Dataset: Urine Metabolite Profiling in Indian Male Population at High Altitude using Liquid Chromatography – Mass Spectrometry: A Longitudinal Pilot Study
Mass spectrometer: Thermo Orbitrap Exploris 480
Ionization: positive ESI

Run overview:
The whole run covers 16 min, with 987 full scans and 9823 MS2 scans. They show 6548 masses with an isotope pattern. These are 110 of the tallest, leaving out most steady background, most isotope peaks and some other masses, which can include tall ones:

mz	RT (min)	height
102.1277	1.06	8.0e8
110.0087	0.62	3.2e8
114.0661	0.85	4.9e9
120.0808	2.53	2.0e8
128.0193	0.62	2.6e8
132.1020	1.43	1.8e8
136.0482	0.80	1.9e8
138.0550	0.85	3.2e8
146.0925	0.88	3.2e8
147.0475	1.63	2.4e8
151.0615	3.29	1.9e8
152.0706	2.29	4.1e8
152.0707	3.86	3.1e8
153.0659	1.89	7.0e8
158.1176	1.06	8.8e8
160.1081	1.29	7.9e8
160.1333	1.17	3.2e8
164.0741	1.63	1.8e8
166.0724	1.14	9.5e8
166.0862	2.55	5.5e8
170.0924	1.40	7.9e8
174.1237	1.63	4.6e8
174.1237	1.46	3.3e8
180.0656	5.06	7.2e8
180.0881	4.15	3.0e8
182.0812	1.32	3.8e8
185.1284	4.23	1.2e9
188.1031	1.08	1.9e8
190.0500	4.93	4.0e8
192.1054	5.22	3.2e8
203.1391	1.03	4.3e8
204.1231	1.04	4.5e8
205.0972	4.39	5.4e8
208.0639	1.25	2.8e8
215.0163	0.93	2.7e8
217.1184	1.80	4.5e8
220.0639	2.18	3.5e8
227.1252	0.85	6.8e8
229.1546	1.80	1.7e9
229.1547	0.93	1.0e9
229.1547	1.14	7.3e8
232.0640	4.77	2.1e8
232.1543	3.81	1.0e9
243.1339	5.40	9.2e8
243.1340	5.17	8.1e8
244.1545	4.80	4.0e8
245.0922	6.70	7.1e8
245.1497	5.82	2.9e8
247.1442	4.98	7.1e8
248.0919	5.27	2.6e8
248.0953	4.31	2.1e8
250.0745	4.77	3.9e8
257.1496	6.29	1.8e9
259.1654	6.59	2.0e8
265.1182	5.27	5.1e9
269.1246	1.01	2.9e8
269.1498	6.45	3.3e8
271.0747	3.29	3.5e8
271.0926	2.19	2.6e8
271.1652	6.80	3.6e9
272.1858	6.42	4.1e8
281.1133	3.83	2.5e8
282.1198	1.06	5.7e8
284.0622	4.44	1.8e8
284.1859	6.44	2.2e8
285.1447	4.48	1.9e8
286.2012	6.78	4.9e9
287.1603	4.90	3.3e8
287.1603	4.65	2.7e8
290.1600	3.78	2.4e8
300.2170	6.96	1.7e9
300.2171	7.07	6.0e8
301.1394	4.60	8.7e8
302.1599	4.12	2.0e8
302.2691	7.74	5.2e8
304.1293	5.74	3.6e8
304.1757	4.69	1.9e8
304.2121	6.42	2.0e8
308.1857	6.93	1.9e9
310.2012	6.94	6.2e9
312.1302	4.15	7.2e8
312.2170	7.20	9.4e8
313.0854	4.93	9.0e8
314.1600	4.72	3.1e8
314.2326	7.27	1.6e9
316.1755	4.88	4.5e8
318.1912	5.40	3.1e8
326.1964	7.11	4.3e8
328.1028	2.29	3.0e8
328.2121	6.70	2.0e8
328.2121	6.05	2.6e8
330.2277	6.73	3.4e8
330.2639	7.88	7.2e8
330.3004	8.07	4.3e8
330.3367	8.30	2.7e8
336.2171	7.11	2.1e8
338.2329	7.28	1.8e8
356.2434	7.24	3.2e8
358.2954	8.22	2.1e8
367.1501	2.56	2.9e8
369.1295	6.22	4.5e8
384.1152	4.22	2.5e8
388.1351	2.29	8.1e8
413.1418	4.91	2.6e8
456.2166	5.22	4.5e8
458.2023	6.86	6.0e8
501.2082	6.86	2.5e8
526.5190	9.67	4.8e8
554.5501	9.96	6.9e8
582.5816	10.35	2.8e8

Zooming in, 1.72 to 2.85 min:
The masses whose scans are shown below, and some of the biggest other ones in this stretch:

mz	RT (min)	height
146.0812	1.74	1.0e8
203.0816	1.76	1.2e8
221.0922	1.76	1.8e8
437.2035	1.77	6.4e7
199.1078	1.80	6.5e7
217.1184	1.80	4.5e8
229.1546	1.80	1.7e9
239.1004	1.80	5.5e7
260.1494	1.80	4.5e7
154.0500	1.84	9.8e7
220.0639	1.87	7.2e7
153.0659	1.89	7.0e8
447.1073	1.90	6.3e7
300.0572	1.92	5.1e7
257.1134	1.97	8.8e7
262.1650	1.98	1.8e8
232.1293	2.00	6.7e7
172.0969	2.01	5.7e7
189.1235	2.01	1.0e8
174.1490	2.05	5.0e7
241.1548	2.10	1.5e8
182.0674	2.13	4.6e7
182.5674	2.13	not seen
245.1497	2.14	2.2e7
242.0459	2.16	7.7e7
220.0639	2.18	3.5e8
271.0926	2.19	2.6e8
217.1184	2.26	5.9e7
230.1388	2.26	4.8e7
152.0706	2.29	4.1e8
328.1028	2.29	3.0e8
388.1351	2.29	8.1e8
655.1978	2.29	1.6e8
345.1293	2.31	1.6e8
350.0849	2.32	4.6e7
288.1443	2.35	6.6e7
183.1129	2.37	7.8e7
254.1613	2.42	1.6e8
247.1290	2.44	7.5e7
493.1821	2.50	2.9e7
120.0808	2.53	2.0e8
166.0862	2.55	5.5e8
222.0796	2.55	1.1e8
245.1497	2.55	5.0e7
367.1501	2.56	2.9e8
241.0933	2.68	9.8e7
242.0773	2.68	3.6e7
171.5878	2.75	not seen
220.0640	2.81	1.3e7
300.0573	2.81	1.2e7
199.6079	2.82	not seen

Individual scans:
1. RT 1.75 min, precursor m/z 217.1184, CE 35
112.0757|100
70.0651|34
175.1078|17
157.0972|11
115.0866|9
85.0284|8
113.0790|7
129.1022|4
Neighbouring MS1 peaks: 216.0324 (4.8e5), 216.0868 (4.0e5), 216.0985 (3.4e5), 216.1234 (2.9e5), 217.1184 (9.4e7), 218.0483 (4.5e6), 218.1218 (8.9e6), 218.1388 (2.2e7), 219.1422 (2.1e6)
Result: 2,5-Bis(acetylamino)pentanoic acid, C9H16N2O4, [M+H]+, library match (level 2). SMILES CC(=O)NCCCC(NC(C)=O)C(=O)O. Compound class: Carboxylic acids and derivatives.
Peaks: 70.0651 = C4H8N+; 85.0284 = C4H5O2+; 112.0757 = C6H10NO+; 115.0866 = C5H11N2O+; 129.1022 = C6H13N2O+ loss of C3H4O3; 157.0972 = C7H13N2O2+ loss of C2H4O2; 175.1078 = C7H15N2O3+ loss of C2H2O

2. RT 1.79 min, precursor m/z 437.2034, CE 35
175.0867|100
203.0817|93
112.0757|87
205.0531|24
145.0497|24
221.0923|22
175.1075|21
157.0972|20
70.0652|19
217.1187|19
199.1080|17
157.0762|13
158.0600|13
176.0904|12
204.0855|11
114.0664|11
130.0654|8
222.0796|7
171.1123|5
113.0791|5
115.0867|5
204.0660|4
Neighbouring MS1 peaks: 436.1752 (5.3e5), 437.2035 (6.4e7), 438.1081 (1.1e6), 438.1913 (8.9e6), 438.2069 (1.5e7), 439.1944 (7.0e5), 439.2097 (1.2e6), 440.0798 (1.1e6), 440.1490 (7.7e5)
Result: Small ions: 157.0972 C7H13N2O2+, 157.0762 C10H9N2+, 145.0497 C6H9O4+, 130.0654 C9H8N+, 114.0664 C4H8N3O+, 112.0757 C6H10NO+, 70.0652 C4H8N+. Formula candidates: C20H29N4O7+ 0.49.

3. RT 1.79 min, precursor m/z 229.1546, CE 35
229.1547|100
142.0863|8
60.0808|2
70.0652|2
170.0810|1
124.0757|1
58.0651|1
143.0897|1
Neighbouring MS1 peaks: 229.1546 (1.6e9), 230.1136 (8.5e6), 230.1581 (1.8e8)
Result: Likely Tmap, CC(C(=O)N1CCCC1C(=O)[O-])[N+](C)(C)C (C11H21N2O3, [M]+). Likely class: Carboxylic acids and derivatives.
Peaks: 58.0651 = C3H8N+; 60.0808 = C3H10N+ protonated trimethylamine; 70.0652 = C4H8N+ pyrrolinium (proline/pyrrolidine immonium); 124.0757 = C7H10NO+; 142.0863 = C7H12NO2+ loss of C4H9NO; 170.0810 = C8H12NO3+ loss of C3H9N; 229.1547 = C11H21N2O3+ (precursor)
Ranked candidates for C11H20N2O3 [M]+: Tmap, CC(C(=O)N1CCCC1C(=O)[O-])[N+](C)(C)C (0.71); other (0.29)

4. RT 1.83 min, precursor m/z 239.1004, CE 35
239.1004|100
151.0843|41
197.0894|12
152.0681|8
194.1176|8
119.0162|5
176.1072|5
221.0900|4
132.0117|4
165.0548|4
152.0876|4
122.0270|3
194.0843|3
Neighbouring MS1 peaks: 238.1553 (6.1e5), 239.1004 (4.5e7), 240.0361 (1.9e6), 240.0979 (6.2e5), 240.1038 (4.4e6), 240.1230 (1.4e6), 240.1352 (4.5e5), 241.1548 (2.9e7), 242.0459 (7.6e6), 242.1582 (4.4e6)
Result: Comes out with scan 1, and together they fit one molecule, C9H16N2O4, as [M+H]+ there and [M+Na]+ here. Tentatively 2,5-Bis(acetylamino)pentanoic acid, CC(=O)NCCCC(NC(C)=O)C(=O)O (C9H16N2O4, [M+Na]+). Likely class: Carboxylic acids and derivatives.
Peaks: 151.0843 = C6H12N2NaO+ loss of C3H4O3; 152.0681 = C6H11NNaO2+ loss of C3H5NO2; 165.0548 = C9H9O3+; 197.0894 = C7H14N2NaO3+ loss of C2H2O; 221.0900 = C9H14N2NaO3+ loss of H2O; 239.1004 = C9H16N2NaO4+ (precursor)
Ranked candidates for C9H16N2O4 [M+Na]+: 2,5-Bis(acetylamino)pentanoic acid, CC(=O)NCCCC(NC(C)=O)C(=O)O (0.53); other (0.47)

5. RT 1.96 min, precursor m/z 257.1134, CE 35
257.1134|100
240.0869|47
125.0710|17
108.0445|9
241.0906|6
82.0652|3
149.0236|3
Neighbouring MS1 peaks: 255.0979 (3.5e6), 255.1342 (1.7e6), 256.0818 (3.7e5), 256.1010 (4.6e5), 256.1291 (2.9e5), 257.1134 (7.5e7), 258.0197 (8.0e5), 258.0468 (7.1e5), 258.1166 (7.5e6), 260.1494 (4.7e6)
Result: Tentatively 1-(beta-Ribofuranosyl)-1,4-dihydronicotinamide, NC(=O)C1=CN(C2OC(CO)C(O)C2O)C=CC1 (C11H16N2O5, [M+H]+).
Peaks: 82.0652 = C5H8N+; 108.0445 = C6H6NO+; 125.0710 = C6H9N2O+; 149.0236 = C8H5O3+; 240.0869 = C11H14NO5+ loss of NH3; 257.1134 = C11H17N2O5+ (precursor)
Ranked candidates for C11H16N2O5 [M+H]+: 1-(beta-Ribofuranosyl)-1,4-dihydronicotinamide, NC(=O)C1=CN(C2OC(CO)C(O)C2O)C=CC1 (0.58); NC(=O)C1=CN(C2(O)COC(CO)C2O)C=CC1 (0.03); other (0.39)

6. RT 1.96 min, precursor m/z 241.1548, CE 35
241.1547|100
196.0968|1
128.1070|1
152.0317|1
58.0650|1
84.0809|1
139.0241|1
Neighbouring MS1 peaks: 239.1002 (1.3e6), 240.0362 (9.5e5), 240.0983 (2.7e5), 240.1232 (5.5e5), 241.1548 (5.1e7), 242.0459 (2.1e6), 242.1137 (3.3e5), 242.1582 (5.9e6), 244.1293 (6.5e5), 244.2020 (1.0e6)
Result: Composition C12H21N2O3+; not identified further. This scan alone may not settle the call.
Peaks: 58.0650 = C3H8N+; 84.0809 = C5H10N+; 128.1070 = C7H14NO+; 196.0968 = C10H14NO3+ loss of C2H7N; 241.1547 = C12H21N2O3+ (precursor)

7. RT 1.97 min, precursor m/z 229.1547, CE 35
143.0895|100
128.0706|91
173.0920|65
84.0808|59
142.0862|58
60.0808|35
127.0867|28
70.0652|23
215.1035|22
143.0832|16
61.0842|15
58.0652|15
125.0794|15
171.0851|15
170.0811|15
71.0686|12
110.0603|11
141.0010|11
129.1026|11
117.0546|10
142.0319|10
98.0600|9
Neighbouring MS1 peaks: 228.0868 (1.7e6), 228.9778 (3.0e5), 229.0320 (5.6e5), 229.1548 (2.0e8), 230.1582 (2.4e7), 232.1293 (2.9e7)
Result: Composition C11H21N2O3+; not identified further. Likely class: Carboxylic acids and derivatives. This scan alone may not settle the call.
Peaks: 58.0652 = C3H8N+; 60.0808 = C3H10N+; 70.0652 = C4H8N+; 84.0808 = C5H10N+; 98.0600 = C5H8NO+; 110.0603 = C6H8NO+; 117.0546 = C5H9O3+; 127.0867 = C6H11N2O+; 128.0706 = C6H10NO2+; 129.1026 = C6H13N2O+; 142.0862 = C7H12NO2+ loss of C4H9NO; 170.0811 = C8H12NO3+ loss of C3H9N; 173.0920 = C7H13N2O3+ loss of C4H8

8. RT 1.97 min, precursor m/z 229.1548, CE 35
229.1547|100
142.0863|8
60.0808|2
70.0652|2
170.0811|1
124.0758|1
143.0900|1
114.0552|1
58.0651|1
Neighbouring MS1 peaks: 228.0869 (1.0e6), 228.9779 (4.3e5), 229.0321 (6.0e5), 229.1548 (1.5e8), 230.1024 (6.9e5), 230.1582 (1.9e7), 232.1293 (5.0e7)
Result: Likely Tmap, CC(C(=O)N1CCCC1C(=O)[O-])[N+](C)(C)C (C11H21N2O3, [M]+). Likely class: Carboxylic acids and derivatives.
Peaks: 58.0651 = C3H8N+; 60.0808 = C3H10N+ protonated trimethylamine; 70.0652 = C4H8N+ pyrrolinium (proline/pyrrolidine immonium); 114.0552 = C5H8NO2+; 124.0758 = C7H10NO+; 142.0863 = C7H12NO2+ loss of C4H9NO; 170.0811 = C8H12NO3+ loss of C3H9N; 229.1547 = C11H21N2O3+ (precursor)
Ranked candidates for C11H20N2O3 [M]+: Tmap, CC(C(=O)N1CCCC1C(=O)[O-])[N+](C)(C)C (0.71); other (0.29)

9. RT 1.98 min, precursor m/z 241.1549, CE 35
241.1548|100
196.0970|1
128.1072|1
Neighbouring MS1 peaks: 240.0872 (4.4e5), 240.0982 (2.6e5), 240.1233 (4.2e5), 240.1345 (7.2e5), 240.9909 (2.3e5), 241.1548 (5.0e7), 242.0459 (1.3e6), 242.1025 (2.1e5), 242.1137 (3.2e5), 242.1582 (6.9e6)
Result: Ion C12H21N2O3+, likely [M+H]+ of C12H20N2O3; structure open. This scan alone may not settle the call.
Peaks: 128.1072 = C7H14NO+; 196.0970 = C10H14NO3+ loss of C2H7N; 241.1548 = C12H21N2O3+ (precursor)

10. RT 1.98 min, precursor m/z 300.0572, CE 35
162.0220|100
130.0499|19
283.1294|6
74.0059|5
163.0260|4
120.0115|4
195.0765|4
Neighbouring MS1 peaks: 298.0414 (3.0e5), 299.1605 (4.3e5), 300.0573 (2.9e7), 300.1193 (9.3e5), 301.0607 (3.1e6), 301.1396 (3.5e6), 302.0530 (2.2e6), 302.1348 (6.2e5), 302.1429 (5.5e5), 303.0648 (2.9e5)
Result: Ion C9H18NO6S2+, likely [M+H]+ of C9H17NO6S2; structure open. Likely class: Carboxylic acids and derivatives. This scan alone may not settle the call.
Peaks: 74.0059 = C2H4NS+; 120.0115 = C3H6NO2S+; 130.0499 = C5H8NO3+; 162.0220 = C5H8NO3S+

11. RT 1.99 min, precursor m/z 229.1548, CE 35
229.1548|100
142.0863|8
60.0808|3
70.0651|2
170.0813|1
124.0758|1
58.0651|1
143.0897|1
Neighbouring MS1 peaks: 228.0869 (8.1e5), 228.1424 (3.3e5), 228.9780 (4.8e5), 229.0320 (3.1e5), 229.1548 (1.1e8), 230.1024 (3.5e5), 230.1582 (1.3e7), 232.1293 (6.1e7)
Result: Likely Tmap, CC(C(=O)N1CCCC1C(=O)[O-])[N+](C)(C)C (C11H21N2O3, [M]+). Likely class: Carboxylic acids and derivatives.
Peaks: 58.0651 = C3H8N+; 60.0808 = C3H10N+ protonated trimethylamine; 70.0651 = C4H8N+ pyrrolinium (proline/pyrrolidine immonium); 124.0758 = C7H10NO+; 142.0863 = C7H12NO2+ loss of C4H9NO; 170.0813 = C8H12NO3+ loss of C3H9N; 229.1548 = C11H21N2O3+ (precursor)
Ranked candidates for C11H20N2O3 [M]+: Tmap, CC(C(=O)N1CCCC1C(=O)[O-])[N+](C)(C)C (0.71); other (0.29)

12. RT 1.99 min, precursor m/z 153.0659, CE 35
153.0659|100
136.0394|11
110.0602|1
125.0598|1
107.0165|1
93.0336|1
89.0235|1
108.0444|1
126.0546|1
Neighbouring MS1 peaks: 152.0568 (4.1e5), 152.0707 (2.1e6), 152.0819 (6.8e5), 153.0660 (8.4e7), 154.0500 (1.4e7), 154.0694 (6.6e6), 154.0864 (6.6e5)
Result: Likely N1-Methyl-2-pyridone-5-carboxamide, Cn1cc(C(N)=O)ccc1=O (C7H8N2O2, [M+H]+). Likely class: Pyridines and derivatives.
Peaks: 93.0336 = C6H5O+ loss of CH4N2O; 108.0444 = C6H6NO+ loss of CH3NO; 110.0602 = C6H8NO+ loss of HNCO; 126.0546 = C6H8NO2+ loss of HCN; 136.0394 = C7H6NO2+ loss of NH3; 153.0659 = C7H9N2O2+ (precursor)
Ranked candidates for C7H8N2O2 [M+H]+: N1-Methyl-2-pyridone-5-carboxamide, Cn1cc(C(N)=O)ccc1=O (0.85); other (0.15)

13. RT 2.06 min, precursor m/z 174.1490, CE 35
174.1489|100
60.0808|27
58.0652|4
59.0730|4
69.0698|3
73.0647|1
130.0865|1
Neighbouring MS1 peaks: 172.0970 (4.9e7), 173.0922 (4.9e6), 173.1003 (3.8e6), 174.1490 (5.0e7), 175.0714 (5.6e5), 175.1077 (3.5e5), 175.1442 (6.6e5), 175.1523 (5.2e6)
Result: Ion C9H20NO2+, likely [M+H]+ of C9H19NO2; structure open. Likely class: Carboxylic acids and derivatives.
Peaks: 58.0652 = C3H8N+; 60.0808 = C3H10N+; 69.0698 = C5H9+; 73.0647 = C4H9O+; 130.0865 = C6H12NO2+ loss of C3H8; 174.1489 = C9H20NO2+ (precursor)
Ranked candidates for C9H19NO2 [M+H]+: 3-methyl-2-(trimethylammonio)pentanoate, CCC(C)C(C(=O)[O-])[N+](C)(C)C (0.17); [(1S)-1-carboxy-3-methylbutyl]-trimethylazanium, CC(C)CC(C(=O)[O-])[N+](C)(C)C (0.11); other (0.72)

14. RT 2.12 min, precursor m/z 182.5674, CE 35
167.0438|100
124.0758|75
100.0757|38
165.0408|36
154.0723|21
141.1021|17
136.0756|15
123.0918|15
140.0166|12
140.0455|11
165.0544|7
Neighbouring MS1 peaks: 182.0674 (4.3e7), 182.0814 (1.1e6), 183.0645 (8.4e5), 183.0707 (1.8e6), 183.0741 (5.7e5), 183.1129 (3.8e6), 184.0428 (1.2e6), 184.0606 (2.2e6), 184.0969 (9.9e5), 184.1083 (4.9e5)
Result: Unassigned.

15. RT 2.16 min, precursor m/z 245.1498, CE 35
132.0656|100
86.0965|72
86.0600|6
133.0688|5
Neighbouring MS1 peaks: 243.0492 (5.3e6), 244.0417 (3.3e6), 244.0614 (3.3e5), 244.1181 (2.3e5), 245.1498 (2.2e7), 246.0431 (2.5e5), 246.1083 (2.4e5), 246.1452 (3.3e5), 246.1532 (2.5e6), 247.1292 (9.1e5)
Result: Likely CC(C)CC(N)C(=O)N1CC(O)CC1C(=O)O or a close isomer (C11H20N2O4, [M+H]+). Likely class: Carboxylic acids and derivatives.
Peaks: 86.0600 = C4H8NO+; 86.0965 = C5H12N+; 132.0656 = C5H10NO3+

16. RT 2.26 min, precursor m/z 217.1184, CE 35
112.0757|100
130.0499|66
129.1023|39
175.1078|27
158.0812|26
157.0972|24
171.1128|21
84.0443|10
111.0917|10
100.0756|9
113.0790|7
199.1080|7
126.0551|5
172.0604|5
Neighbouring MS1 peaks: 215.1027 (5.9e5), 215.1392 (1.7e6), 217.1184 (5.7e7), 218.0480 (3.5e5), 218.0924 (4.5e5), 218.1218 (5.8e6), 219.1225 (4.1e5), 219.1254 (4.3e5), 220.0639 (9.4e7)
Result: Tentatively N-acetyltheanine, CCNC(=O)CCC(NC(C)=O)C(=O)O (C9H16N2O4, [M+H]+). Likely class: Carboxylic acids and derivatives.
Peaks: 84.0443 = C4H6NO+; 100.0756 = C5H10NO+; 111.0917 = C6H11N2+; 112.0757 = C6H10NO+; 126.0551 = C6H8NO2+ loss of C3H9NO2; 129.1023 = C6H13N2O+ loss of C3H4O3; 130.0499 = C5H8NO3+ loss of C4H9NO; 157.0972 = C7H13N2O2+ loss of C2H4O2; 158.0812 = C7H12NO3+ loss of C2H5NO; 171.1128 = C8H15N2O2+ loss of CH2O2; 172.0604 = C7H10NO4+ loss of C2H7N; 175.1078 = C7H15N2O3+ loss of C2H2O; 199.1080 = C9H15N2O3+ loss of H2O
Ranked candidates for C9H16N2O4 [M+H]+: N-acetyltheanine, CCNC(=O)CCC(NC(C)=O)C(=O)O (0.52); other (0.48)

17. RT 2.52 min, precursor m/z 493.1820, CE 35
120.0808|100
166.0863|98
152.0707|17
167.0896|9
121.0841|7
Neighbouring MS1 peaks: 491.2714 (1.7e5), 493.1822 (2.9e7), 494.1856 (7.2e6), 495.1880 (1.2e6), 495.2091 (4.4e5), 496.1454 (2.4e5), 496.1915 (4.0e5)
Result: Small ions: 166.0863 C9H12NO2+, 152.0707 C8H10NO2+, 120.0808 C8H10N+.

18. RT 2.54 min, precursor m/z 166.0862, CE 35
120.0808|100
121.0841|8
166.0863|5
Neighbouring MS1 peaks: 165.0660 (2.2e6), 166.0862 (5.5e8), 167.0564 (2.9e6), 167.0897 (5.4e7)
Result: [M+H]+ of Phenylalanine (C9H11NO2); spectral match. c1ccccc1CC(N)C(=O)O. (Carboxylic acids and derivatives).
Peaks: 120.0808 = C8H10N+ loss of CH2O2; 166.0863 = C9H12NO2+ (precursor)

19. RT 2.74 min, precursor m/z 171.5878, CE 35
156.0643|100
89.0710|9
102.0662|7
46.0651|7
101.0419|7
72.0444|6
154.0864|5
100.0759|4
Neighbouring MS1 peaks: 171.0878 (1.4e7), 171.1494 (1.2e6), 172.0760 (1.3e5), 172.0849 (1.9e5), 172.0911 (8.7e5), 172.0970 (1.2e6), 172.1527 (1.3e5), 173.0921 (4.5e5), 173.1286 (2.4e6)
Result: Unassigned.

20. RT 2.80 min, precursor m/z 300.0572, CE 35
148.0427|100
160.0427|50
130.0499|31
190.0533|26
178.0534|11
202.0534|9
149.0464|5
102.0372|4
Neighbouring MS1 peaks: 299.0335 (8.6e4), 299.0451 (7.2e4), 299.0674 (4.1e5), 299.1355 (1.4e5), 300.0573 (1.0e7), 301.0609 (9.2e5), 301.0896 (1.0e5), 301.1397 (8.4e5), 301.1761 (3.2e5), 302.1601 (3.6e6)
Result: Ion C9H18NO6S2+, likely [M+H]+ of C9H17NO6S2; structure open. Likely class: Carboxylic acids and derivatives.
Peaks: 102.0372 = C4H8NS+; 130.0499 = C5H8NO3+; 148.0427 = C5H10NO2S+; 160.0427 = C6H10NO2S+; 178.0534 = C6H12NO3S+; 190.0533 = C7H12NO3S+; 202.0534 = C8H12NO3S+

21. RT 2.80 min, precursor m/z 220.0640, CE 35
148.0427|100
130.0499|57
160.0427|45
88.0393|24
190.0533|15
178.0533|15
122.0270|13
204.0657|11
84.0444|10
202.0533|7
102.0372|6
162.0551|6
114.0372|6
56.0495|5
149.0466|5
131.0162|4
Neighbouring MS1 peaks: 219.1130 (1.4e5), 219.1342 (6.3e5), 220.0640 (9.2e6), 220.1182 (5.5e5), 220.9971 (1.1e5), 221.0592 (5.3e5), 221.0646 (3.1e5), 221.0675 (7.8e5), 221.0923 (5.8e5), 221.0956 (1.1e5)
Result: Ion C8H14NO4S+, likely [M+H]+ of C8H13NO4S; structure open. Likely class: Carboxylic acids and derivatives.
Peaks: 56.0495 = C3H6N+; 84.0444 = C4H6NO+; 88.0393 = C3H6NO2+; 102.0372 = C4H8NS+; 114.0372 = C5H8NS+; 122.0270 = C3H8NO2S+ loss of C5H6O2; 130.0499 = C5H8NO3+ loss of C3H6OS; 131.0162 = C5H7O2S+ loss of C3H7NO2; 148.0427 = C5H10NO2S+ loss of C3H4O2; 160.0427 = C6H10NO2S+ loss of C2H4O2; 178.0533 = C6H12NO3S+ loss of C2H2O; 190.0533 = C7H12NO3S+ loss of CH2O; 202.0533 = C8H12NO3S+ loss of H2O

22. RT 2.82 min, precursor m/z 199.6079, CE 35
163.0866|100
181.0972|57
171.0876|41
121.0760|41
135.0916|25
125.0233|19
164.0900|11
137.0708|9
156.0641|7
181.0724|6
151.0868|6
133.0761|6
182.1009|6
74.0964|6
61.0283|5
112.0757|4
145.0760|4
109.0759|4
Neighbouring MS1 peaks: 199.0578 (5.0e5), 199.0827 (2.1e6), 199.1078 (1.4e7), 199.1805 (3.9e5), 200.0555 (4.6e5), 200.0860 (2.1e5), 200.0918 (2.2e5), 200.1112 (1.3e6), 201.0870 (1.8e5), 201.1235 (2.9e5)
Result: No annotation.

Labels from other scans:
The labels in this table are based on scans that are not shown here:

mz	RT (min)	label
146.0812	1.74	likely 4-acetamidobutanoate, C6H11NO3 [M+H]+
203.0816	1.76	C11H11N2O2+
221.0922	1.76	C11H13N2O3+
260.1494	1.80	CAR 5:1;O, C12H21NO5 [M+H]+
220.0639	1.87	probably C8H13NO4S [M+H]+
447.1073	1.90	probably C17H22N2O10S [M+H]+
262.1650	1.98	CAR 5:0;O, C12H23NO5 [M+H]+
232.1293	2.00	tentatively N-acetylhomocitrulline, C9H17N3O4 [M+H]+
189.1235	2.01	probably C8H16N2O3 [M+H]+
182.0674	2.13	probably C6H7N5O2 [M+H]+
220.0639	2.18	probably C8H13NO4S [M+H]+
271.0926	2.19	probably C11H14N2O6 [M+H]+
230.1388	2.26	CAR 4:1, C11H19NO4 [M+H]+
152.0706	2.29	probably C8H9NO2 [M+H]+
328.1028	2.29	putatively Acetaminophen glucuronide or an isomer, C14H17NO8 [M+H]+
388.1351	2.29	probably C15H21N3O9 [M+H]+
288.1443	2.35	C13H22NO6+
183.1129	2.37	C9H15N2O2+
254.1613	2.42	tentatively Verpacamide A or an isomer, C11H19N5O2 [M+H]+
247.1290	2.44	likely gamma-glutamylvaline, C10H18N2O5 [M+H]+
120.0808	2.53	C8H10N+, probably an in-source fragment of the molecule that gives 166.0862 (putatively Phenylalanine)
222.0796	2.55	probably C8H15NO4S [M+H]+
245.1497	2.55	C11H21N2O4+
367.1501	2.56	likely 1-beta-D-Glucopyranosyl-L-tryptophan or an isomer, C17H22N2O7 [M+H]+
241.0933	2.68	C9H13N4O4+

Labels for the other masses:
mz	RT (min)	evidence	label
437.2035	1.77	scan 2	unknown
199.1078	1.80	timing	probably [M+H-H2O]+ of the molecule that gives 217.1184 (putatively 2,5-Bis(acetylamino)pentanoic acid)
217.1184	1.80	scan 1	putatively 2,5-Bis(acetylamino)pentanoic acid, C9H16N2O4 [M+H]+
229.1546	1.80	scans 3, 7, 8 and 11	likely Tmap, C11H21N2O3 [M]+
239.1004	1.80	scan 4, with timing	probably [M+Na]+ of the molecule that gives 217.1184 (putatively 2,5-Bis(acetylamino)pentanoic acid)
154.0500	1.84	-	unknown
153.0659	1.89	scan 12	likely N1-Methyl-2-pyridone-5-carboxamide, C7H8N2O2 [M+H]+
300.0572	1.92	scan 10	probably C9H17NO6S2 [M+H]+
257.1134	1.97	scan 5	tentatively 1-(beta-Ribofuranosyl)-1,4-dihydronicotinamide, C11H16N2O5 [M+H]+
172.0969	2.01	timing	probably [M+H-NH3]+ of the molecule that gives 189.1235 (C8H16N2O3)
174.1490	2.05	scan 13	probably C9H19NO2 [M+H]+
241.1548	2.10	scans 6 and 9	probably C12H20N2O3 [M+H]+
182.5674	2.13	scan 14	unknown
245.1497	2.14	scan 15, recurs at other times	likely CC(C)CC(N)C(=O)N1CC(O)CC1C(=O)O or an isomer, C11H20N2O4 [M+H]+ (perhaps background, or a peak's tail)
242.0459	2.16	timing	probably [M+Na]+ of the molecule that gives 220.0639 (C8H13NO4S)
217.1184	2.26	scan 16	tentatively N-acetyltheanine, C9H16N2O4 [M+H]+
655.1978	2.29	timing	probably [2M+H]+ of the molecule that gives 328.1028 (putatively Acetaminophen glucuronide or an isomer)
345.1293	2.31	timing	probably [M+NH4]+ of the molecule that gives 328.1028 (putatively Acetaminophen glucuronide or an isomer)
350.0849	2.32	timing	probably [M+Na]+ of the molecule that gives 328.1028 (putatively Acetaminophen glucuronide or an isomer)
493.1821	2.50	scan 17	unknown
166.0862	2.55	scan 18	putatively Phenylalanine, C9H11NO2 [M+H]+
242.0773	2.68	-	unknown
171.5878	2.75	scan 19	unknown
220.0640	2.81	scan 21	probably C8H13NO4S [M+H]+
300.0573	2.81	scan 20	probably C9H17NO6S2 [M+H]+
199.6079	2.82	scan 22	unknown

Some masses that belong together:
- At 1.80 min, 3 masses probably come from one molecule, putatively 2,5-Bis(acetylamino)pentanoic acid (C9H16N2O4): 217.1184 [M+H]+, 239.1004 [M+Na]+ and 199.1078 [M+H-H2O]+.
- At 2.01 min, 2 masses probably come from one molecule, C8H16N2O3: 189.1235 [M+H]+ and 172.0969 [M+H-NH3]+.
- At 2.18 min, 2 masses probably come from one molecule, C8H13NO4S: 220.0639 [M+H]+ and 242.0459 [M+Na]+.
- At 2.29 min, 4 masses probably come from one molecule, putatively Acetaminophen glucuronide or an isomer (C14H17NO8): 328.1028 [M+H]+, 350.0849 [M+Na]+, 345.1293 [M+NH4]+ and 655.1978 [2M+H]+.
- At 2.55 min, 2 masses probably come from one molecule, putatively Phenylalanine (C9H11NO2): 166.0862 [M+H]+ and 120.0808 fragment.